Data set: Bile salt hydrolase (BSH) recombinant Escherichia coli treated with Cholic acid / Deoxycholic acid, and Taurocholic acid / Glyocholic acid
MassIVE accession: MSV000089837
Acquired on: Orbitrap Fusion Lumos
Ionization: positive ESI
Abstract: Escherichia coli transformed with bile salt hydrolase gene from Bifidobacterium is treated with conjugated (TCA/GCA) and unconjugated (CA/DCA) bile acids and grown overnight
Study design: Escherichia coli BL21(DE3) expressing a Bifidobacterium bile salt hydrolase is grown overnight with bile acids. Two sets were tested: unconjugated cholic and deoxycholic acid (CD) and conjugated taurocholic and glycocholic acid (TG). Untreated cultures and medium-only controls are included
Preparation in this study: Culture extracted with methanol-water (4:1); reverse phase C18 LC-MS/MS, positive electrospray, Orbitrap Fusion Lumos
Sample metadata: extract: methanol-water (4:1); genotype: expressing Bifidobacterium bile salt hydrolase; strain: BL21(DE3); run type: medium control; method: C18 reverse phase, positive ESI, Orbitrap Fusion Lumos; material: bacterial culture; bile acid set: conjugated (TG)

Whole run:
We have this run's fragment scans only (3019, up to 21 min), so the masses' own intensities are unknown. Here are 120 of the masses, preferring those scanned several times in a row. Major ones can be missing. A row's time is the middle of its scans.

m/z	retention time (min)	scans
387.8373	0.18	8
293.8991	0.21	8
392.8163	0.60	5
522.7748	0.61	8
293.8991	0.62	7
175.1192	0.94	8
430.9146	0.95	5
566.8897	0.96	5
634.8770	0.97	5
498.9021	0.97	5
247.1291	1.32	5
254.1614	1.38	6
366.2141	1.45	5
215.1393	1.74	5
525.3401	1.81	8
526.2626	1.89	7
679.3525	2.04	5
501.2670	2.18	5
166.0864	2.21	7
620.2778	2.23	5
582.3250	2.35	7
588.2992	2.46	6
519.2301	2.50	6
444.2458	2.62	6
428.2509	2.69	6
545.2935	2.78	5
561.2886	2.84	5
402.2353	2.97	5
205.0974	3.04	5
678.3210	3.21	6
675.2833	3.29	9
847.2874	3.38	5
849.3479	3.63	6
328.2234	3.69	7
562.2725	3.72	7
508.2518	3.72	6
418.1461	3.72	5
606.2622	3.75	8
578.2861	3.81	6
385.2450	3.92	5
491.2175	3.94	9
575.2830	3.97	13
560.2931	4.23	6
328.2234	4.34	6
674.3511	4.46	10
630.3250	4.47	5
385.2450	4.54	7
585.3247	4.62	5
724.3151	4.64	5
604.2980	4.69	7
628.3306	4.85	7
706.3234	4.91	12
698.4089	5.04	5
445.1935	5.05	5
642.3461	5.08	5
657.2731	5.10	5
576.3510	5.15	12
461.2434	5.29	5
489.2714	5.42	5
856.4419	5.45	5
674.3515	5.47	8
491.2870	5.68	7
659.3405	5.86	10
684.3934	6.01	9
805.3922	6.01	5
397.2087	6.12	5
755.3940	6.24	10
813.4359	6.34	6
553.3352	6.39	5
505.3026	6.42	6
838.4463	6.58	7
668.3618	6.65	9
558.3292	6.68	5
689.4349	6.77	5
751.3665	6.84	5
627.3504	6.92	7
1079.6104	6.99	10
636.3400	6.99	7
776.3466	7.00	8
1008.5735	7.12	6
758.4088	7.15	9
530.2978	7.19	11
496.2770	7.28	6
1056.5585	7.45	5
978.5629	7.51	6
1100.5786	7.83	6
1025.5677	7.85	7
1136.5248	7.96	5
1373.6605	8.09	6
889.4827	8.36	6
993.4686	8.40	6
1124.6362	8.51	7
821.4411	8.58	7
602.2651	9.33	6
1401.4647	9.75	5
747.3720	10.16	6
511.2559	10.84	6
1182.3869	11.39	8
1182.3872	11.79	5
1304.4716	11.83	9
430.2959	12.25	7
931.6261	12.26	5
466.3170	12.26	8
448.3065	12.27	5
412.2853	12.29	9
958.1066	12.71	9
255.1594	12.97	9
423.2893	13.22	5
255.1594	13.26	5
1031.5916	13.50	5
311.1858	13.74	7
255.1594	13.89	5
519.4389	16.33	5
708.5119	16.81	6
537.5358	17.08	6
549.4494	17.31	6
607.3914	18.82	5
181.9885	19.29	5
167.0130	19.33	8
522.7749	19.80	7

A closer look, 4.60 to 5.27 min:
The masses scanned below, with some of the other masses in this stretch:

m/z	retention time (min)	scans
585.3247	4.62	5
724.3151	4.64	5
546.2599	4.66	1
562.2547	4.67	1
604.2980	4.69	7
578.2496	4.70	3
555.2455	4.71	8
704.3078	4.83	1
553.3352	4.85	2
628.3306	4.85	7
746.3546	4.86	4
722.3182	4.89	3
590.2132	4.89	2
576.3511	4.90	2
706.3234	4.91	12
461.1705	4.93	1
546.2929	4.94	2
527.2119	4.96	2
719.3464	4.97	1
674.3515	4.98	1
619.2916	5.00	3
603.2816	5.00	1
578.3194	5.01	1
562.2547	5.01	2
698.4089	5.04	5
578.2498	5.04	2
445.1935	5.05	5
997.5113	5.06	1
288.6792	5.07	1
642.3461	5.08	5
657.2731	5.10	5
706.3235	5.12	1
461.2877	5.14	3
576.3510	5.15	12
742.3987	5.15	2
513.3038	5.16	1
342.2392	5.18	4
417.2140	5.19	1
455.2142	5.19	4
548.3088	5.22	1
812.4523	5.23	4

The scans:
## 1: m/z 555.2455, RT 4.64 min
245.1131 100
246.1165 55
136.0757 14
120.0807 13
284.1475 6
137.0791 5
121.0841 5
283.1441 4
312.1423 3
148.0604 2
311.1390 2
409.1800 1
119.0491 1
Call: Assigned ions: 245.1131 C10H17N2O5+, 136.0757 C8H10NO+, 120.0807 C8H10N+. The ion is C28H35N4O8+. Confidence 1.00. Class: Polypeptides.

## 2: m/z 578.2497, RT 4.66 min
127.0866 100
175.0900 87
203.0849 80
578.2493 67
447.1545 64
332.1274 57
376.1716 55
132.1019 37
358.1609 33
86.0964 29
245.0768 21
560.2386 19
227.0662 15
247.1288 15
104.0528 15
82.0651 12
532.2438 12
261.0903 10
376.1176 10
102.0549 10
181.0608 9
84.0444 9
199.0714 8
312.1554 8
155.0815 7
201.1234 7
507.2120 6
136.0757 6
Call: Ion C23H40N5O10S+, likely [M+H]+ of C23H39N5O10S; structure open. Confidence 0.97. Class: Carboxylic acids and derivatives.
Ranked candidates for C23H39N5O10S [M+H]+: CCC(C)C(NC(=O)C(CC(=O)O)NC(=O)C(CCC(=O)O)NC(=O)C(CCSC)NC(=O)C(C)N)C(=O)O (in silico): 10% | none of these: 90%

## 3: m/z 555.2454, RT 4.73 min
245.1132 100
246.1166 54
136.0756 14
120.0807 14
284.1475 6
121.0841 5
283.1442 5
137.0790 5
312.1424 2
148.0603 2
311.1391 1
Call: The ion is C28H35N4O8+. Confidence 1.00. Class: Polypeptides.

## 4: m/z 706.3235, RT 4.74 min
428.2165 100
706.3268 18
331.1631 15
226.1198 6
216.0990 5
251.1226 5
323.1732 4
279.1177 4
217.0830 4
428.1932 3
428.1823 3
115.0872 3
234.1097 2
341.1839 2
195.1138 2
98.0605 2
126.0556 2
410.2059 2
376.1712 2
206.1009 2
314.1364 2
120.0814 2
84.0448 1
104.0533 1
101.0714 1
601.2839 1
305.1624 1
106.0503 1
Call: Ion C32H48N7O9S+, likely [M+H]+ of C32H47N7O9S; structure open. Confidence 0.93. Class: Polypeptides.
Ranked candidates for C32H47N7O9S [M+H]+: CSCCC(N)C(=O)NC(Cc1ccccc1)C(=O)N1CCCC1C(=O)N1CCCC1C(=O)NC(CCC(N)=O)C(=O)NC(CO)C(=O)O (in silico): 19% | none of these: 81%

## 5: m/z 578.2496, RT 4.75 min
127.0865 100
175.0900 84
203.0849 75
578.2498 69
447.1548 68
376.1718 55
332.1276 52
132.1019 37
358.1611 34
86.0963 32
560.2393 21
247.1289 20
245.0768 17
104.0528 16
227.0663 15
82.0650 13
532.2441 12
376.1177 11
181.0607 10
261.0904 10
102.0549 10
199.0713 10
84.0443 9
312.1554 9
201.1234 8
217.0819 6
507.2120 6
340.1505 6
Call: Ion C23H40N5O10S+, likely [M+H]+ of C23H39N5O10S; structure open. Confidence 0.97. Class: Carboxylic acids and derivatives.
Ranked candidates for C23H39N5O10S [M+H]+: CCC(C)C(NC(=O)C(CC(=O)O)NC(=O)C(CCC(=O)O)NC(=O)C(CCSC)NC(=O)C(C)N)C(=O)O (in silico): 10% | none of these: 90%

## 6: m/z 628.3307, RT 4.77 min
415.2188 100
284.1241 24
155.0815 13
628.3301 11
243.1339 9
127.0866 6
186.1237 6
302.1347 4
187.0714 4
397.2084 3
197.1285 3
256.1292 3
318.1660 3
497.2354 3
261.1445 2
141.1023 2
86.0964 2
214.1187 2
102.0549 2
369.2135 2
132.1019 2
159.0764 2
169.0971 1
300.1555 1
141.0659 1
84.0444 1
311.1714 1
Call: Ion C27H46N7O10+, likely [M+H]+ of C27H45N7O10; structure open. Confidence 0.98.
Ranked candidates for C27H45N7O10 [M+H]+: CCC(C)C(NC(=O)C(CCC(=O)O)NC(=O)CNC(=O)C1CCCN1C(=O)C(NC(=O)C(N)CC(N)=O)C(C)C)C(=O)O (in silico): 8% | CC(C)CC(NC(=O)C(CCC(=O)O)NC(=O)CNC(=O)C1CCCN1C(=O)C(NC(=O)C(N)CC(N)=O)C(C)C)C(=O)O (in silico): 3% | none of these: 89%

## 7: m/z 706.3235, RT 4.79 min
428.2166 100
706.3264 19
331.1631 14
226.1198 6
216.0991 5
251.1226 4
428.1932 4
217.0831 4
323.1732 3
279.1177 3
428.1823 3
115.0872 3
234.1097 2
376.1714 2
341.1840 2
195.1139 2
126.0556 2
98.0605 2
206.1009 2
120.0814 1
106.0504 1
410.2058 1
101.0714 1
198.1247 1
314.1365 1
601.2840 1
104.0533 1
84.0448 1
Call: Ion C32H48N7O9S+, likely [M+H]+ of C32H47N7O9S; structure open. Confidence 0.93. Class: Polypeptides.
Ranked candidates for C32H47N7O9S [M+H]+: CSCCC(N)C(=O)NC(Cc1ccccc1)C(=O)N1CCCC1C(=O)N1CCCC1C(=O)NC(CCC(N)=O)C(=O)NC(CO)C(=O)O (in silico): 19% | none of these: 81%

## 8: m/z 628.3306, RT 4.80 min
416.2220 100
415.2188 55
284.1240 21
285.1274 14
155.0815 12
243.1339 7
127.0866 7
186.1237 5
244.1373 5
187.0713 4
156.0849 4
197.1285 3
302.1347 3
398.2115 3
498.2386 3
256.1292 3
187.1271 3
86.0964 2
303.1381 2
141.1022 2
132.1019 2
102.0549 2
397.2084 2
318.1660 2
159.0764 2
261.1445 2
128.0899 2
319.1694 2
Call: Assigned ions: 415.2188 C18H31N4O7+, 284.1240 C12H18N3O5+. Ion C27H46N7O10+, likely [M+H]+ of C27H45N7O10; structure open. Confidence 0.96.
Ranked candidates for C27H45N7O10 [M+H]+: CCC(C)C(NC(=O)C(CCC(=O)O)NC(=O)CNC(=O)C1CCCN1C(=O)C(NC(=O)C(N)CC(N)=O)C(C)C)C(=O)O (in silico): 8% | CC(C)CC(NC(=O)C(CCC(=O)O)NC(=O)CNC(=O)C1CCCN1C(=O)C(NC(=O)C(N)CC(N)=O)C(C)C)C(=O)O (in silico): 3% | none of these: 89%

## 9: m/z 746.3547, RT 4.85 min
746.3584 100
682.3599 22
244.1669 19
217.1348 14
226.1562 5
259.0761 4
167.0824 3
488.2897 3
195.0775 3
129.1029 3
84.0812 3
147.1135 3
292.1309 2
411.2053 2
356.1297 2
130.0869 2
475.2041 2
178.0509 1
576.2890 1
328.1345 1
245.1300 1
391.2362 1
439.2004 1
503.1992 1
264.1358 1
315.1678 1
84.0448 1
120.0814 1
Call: Ion C35H52N7O9S+, likely [M+H]+ of C35H51N7O9S; structure open. Confidence 0.95. Class: Polypeptides.
Ranked candidates for C35H51N7O9S [M+H]+: CS(=O)CCC(NC(=O)C1CCC(=O)N1)C(=O)N1CCCC1C(=O)NC(Cc1ccccc1)C(=O)N1CCCC1C(=O)NC(CCCCN)C(=O)O (in silico): 21% | none of these: 79%

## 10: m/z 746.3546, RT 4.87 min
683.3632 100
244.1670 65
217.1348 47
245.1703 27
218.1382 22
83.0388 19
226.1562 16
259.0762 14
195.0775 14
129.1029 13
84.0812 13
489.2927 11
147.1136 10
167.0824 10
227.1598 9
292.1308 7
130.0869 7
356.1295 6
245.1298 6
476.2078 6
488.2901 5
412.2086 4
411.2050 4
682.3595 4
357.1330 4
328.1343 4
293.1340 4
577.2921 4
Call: Peaks explained: 147.1136 C6H15N2O2+, 129.1029 C6H13N2O+, 84.0812 C5H10N+. Ion C35H52N7O9S+, likely [M+H]+ of C35H51N7O9S; structure open. Confidence 0.83. Class: Polypeptides.
Ranked candidates for C35H51N7O9S [M+H]+: CS(=O)CCC(NC(=O)C1CCC(=O)N1)C(=O)N1CCCC1C(=O)NC(Cc1ccccc1)C(=O)N1CCCC1C(=O)NC(CCCCN)C(=O)O (in silico): 18% | none of these: 82%

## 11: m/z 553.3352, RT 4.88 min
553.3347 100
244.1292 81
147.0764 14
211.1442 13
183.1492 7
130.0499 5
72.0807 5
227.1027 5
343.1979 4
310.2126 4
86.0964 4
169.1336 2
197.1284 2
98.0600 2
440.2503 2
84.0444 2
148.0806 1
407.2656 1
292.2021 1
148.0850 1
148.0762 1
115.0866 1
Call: [M+H]+ of C26H44N6O7; a weak lead is CC(C)CC(N)C(=O)N1CCCC1C(=O)NC(C(=O)N1CCCC1C(=O)NC(CCC(N)=O)C(=O)O)C(C)C or something close to it. Confidence 0.53.

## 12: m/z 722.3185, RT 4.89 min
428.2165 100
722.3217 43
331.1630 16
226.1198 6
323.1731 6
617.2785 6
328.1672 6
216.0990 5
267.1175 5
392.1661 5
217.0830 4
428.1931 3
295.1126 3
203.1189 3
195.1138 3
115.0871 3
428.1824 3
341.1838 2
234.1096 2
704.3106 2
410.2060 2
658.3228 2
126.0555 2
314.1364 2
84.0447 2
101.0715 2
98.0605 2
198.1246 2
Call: Ion formula probably C32H48N7O10S+. Confidence 0.67.
Ranked candidates for C32H47N7O10S [M+H]+: CS(=O)CCC(N)C(=O)NC(Cc1ccccc1)C(=O)N1CCCC1C(=O)N1CCCC1C(=O)NC(CCC(N)=O)C(=O)NC(CO)C(=O)O (in silico): 10% | none of these: 90%

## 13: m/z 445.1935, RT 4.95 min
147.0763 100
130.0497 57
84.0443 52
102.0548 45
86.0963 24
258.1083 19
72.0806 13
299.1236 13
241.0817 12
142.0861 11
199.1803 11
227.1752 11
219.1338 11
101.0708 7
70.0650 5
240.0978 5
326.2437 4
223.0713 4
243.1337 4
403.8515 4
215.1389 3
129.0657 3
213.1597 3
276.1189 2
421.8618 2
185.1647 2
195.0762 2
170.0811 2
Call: Reads as magnesium adduct ion (MgC16H36NO9Cl+). Confidence 0.55.

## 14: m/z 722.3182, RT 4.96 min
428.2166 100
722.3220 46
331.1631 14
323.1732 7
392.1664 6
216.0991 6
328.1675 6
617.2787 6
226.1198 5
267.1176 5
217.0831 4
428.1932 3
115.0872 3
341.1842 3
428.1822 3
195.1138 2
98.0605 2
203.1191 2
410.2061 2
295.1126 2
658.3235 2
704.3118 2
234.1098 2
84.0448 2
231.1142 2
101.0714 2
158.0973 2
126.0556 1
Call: Ion formula probably C32H48N7O10S+. Confidence 0.67.
Ranked candidates for C32H47N7O10S [M+H]+: CS(=O)CCC(N)C(=O)NC(Cc1ccccc1)C(=O)N1CCCC1C(=O)N1CCCC1C(=O)NC(CCC(N)=O)C(=O)NC(CO)C(=O)O (in silico): 10% | none of these: 90%

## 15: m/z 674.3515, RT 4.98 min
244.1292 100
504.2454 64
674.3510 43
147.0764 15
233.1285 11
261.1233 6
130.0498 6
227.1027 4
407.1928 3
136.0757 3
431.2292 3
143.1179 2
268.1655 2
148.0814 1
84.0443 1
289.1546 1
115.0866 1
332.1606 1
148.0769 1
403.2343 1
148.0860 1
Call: [M+H]+ of C32H47N7O9; a weak lead is CC(N)C(=O)NC(C(=O)N1CCCC1C(=O)NC(Cc1ccc(O)cc1)C(=O)N1CCCC1C(=O)NC(CCC(N)=O)C(=O)O)C(C)C or something close to it. Confidence 0.52.

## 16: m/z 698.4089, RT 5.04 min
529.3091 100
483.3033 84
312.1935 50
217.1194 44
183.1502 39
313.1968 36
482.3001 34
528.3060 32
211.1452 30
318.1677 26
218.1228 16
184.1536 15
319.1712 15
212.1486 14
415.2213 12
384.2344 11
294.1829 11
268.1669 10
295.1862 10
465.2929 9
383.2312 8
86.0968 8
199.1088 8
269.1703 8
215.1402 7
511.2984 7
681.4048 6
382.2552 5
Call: Ion C32H56N7O10+, likely [M+H]+ of C32H55N7O10; structure open. Confidence 0.92. Class: Polypeptides. This scan alone may not settle the call.

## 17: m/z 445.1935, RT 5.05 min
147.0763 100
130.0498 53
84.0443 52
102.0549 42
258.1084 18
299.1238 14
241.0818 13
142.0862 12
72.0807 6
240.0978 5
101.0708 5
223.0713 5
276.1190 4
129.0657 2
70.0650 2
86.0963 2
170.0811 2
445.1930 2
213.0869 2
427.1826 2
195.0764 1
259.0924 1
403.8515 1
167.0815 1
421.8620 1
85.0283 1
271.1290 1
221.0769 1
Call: Reads as magnesium adduct ion (MgC16H36NO9Cl+). Confidence 0.55.

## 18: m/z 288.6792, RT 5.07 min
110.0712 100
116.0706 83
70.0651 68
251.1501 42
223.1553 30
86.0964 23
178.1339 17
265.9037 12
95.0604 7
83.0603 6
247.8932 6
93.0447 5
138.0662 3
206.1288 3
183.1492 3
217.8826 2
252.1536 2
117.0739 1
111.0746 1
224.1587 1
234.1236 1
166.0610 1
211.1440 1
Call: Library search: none. Formula: undetermined. Low-mass fragments fit 86.0964 C5H12N+, 83.0603 C4H7N2+, 70.0651 C4H8N+. Possible markers: 86.0964 (leucine or isoleucine immonium), 70.0651 (proline immonium).

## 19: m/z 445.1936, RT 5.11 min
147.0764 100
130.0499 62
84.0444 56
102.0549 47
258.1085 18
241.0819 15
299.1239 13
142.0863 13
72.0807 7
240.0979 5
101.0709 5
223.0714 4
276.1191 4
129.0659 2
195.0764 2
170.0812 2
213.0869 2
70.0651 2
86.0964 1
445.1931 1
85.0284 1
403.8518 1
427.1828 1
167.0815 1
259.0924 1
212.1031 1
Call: Reads as magnesium adduct ion (MgC16H36NO9Cl+). Confidence 0.55.

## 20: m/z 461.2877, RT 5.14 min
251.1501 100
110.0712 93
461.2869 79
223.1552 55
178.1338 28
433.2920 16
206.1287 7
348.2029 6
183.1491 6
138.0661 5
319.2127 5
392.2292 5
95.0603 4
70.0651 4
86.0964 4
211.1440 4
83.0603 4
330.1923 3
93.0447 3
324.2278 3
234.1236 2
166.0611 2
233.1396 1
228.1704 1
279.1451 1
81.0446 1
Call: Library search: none. Candidate ion formulas, none certain: C23H37N6O4+ 0.29. Precursor loses CO to 433.2920. Low-mass fragments fit 110.0712 C5H8N3+. Possible markers: 110.0712 (histidine immonium).

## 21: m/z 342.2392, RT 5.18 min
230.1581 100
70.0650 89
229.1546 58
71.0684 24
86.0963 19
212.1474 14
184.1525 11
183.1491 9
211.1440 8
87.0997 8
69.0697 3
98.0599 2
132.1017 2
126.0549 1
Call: Fragments: 229.1546 C11H21N2O3+, 211.1440 C11H19N2O2+, 183.1491 C10H19N2O+, 86.0963 C5H12N+, 70.0650 C4H8N+. The ion is C17H32N3O4+. Confidence 1.00. Class: Carboxylic acids and derivatives.

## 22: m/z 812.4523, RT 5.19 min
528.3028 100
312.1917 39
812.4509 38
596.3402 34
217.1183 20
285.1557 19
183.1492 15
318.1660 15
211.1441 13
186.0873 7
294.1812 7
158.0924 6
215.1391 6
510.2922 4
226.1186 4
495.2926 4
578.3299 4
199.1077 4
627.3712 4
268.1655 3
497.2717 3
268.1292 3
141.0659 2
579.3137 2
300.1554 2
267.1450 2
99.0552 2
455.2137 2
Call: Ion C36H62N9O12+, likely [M+H]+ of C36H61N9O12; structure open. Confidence 0.82. Class: Polypeptides.

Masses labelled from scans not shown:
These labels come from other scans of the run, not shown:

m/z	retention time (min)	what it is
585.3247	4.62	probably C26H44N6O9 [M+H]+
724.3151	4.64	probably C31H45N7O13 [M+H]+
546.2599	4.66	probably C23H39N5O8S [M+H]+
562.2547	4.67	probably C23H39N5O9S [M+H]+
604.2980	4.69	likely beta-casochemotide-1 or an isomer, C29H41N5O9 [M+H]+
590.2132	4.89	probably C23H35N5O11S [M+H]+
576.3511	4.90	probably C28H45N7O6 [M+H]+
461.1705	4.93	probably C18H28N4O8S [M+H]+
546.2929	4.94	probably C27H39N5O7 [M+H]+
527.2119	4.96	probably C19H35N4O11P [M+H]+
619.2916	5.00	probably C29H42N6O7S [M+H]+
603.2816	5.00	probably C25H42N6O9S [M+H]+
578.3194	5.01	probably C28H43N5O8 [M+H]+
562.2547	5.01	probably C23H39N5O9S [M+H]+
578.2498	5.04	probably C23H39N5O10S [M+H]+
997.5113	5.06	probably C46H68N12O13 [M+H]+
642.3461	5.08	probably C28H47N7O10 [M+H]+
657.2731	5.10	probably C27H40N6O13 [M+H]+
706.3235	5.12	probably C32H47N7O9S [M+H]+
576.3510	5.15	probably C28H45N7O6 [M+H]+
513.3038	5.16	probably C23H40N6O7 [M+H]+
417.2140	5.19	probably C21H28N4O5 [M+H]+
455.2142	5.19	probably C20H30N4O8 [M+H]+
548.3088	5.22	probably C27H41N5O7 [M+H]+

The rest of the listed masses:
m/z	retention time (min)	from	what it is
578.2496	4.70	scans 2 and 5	probably C23H39N5O10S [M+H]+
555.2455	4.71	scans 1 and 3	C28H35N4O8+
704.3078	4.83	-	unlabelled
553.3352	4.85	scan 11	tentatively CC(C)CC(N)C(=O)N1CCCC1C(=O)NC(C(=O)N1CCCC1C(=O)NC(CCC(N)=O)C(=O)O)C(C)C or an isomer, C26H44N6O7 [M+H]+
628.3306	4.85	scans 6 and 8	probably C27H45N7O10 [M+H]+
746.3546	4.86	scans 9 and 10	probably C35H51N7O9S [M+H]+
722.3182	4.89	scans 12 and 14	tentatively C32H48N7O10S+
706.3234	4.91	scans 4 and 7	probably C32H47N7O9S [M+H]+
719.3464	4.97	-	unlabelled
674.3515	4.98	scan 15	tentatively CC(N)C(=O)NC(C(=O)N1CCCC1C(=O)NC(Cc1ccc(O)cc1)C(=O)N1CCCC1C(=O)NC(CCC(N)=O)C(=O)O)C(C)C or an isomer, C32H47N7O9 [M+H]+
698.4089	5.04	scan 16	probably C32H55N7O10 [M+H]+
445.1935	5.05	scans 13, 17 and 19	probably a magnesium adduct ion
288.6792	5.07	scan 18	unlabelled
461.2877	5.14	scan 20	unlabelled
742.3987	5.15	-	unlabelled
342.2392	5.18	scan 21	C17H32N3O4+
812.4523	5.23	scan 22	probably C36H61N9O12 [M+H]+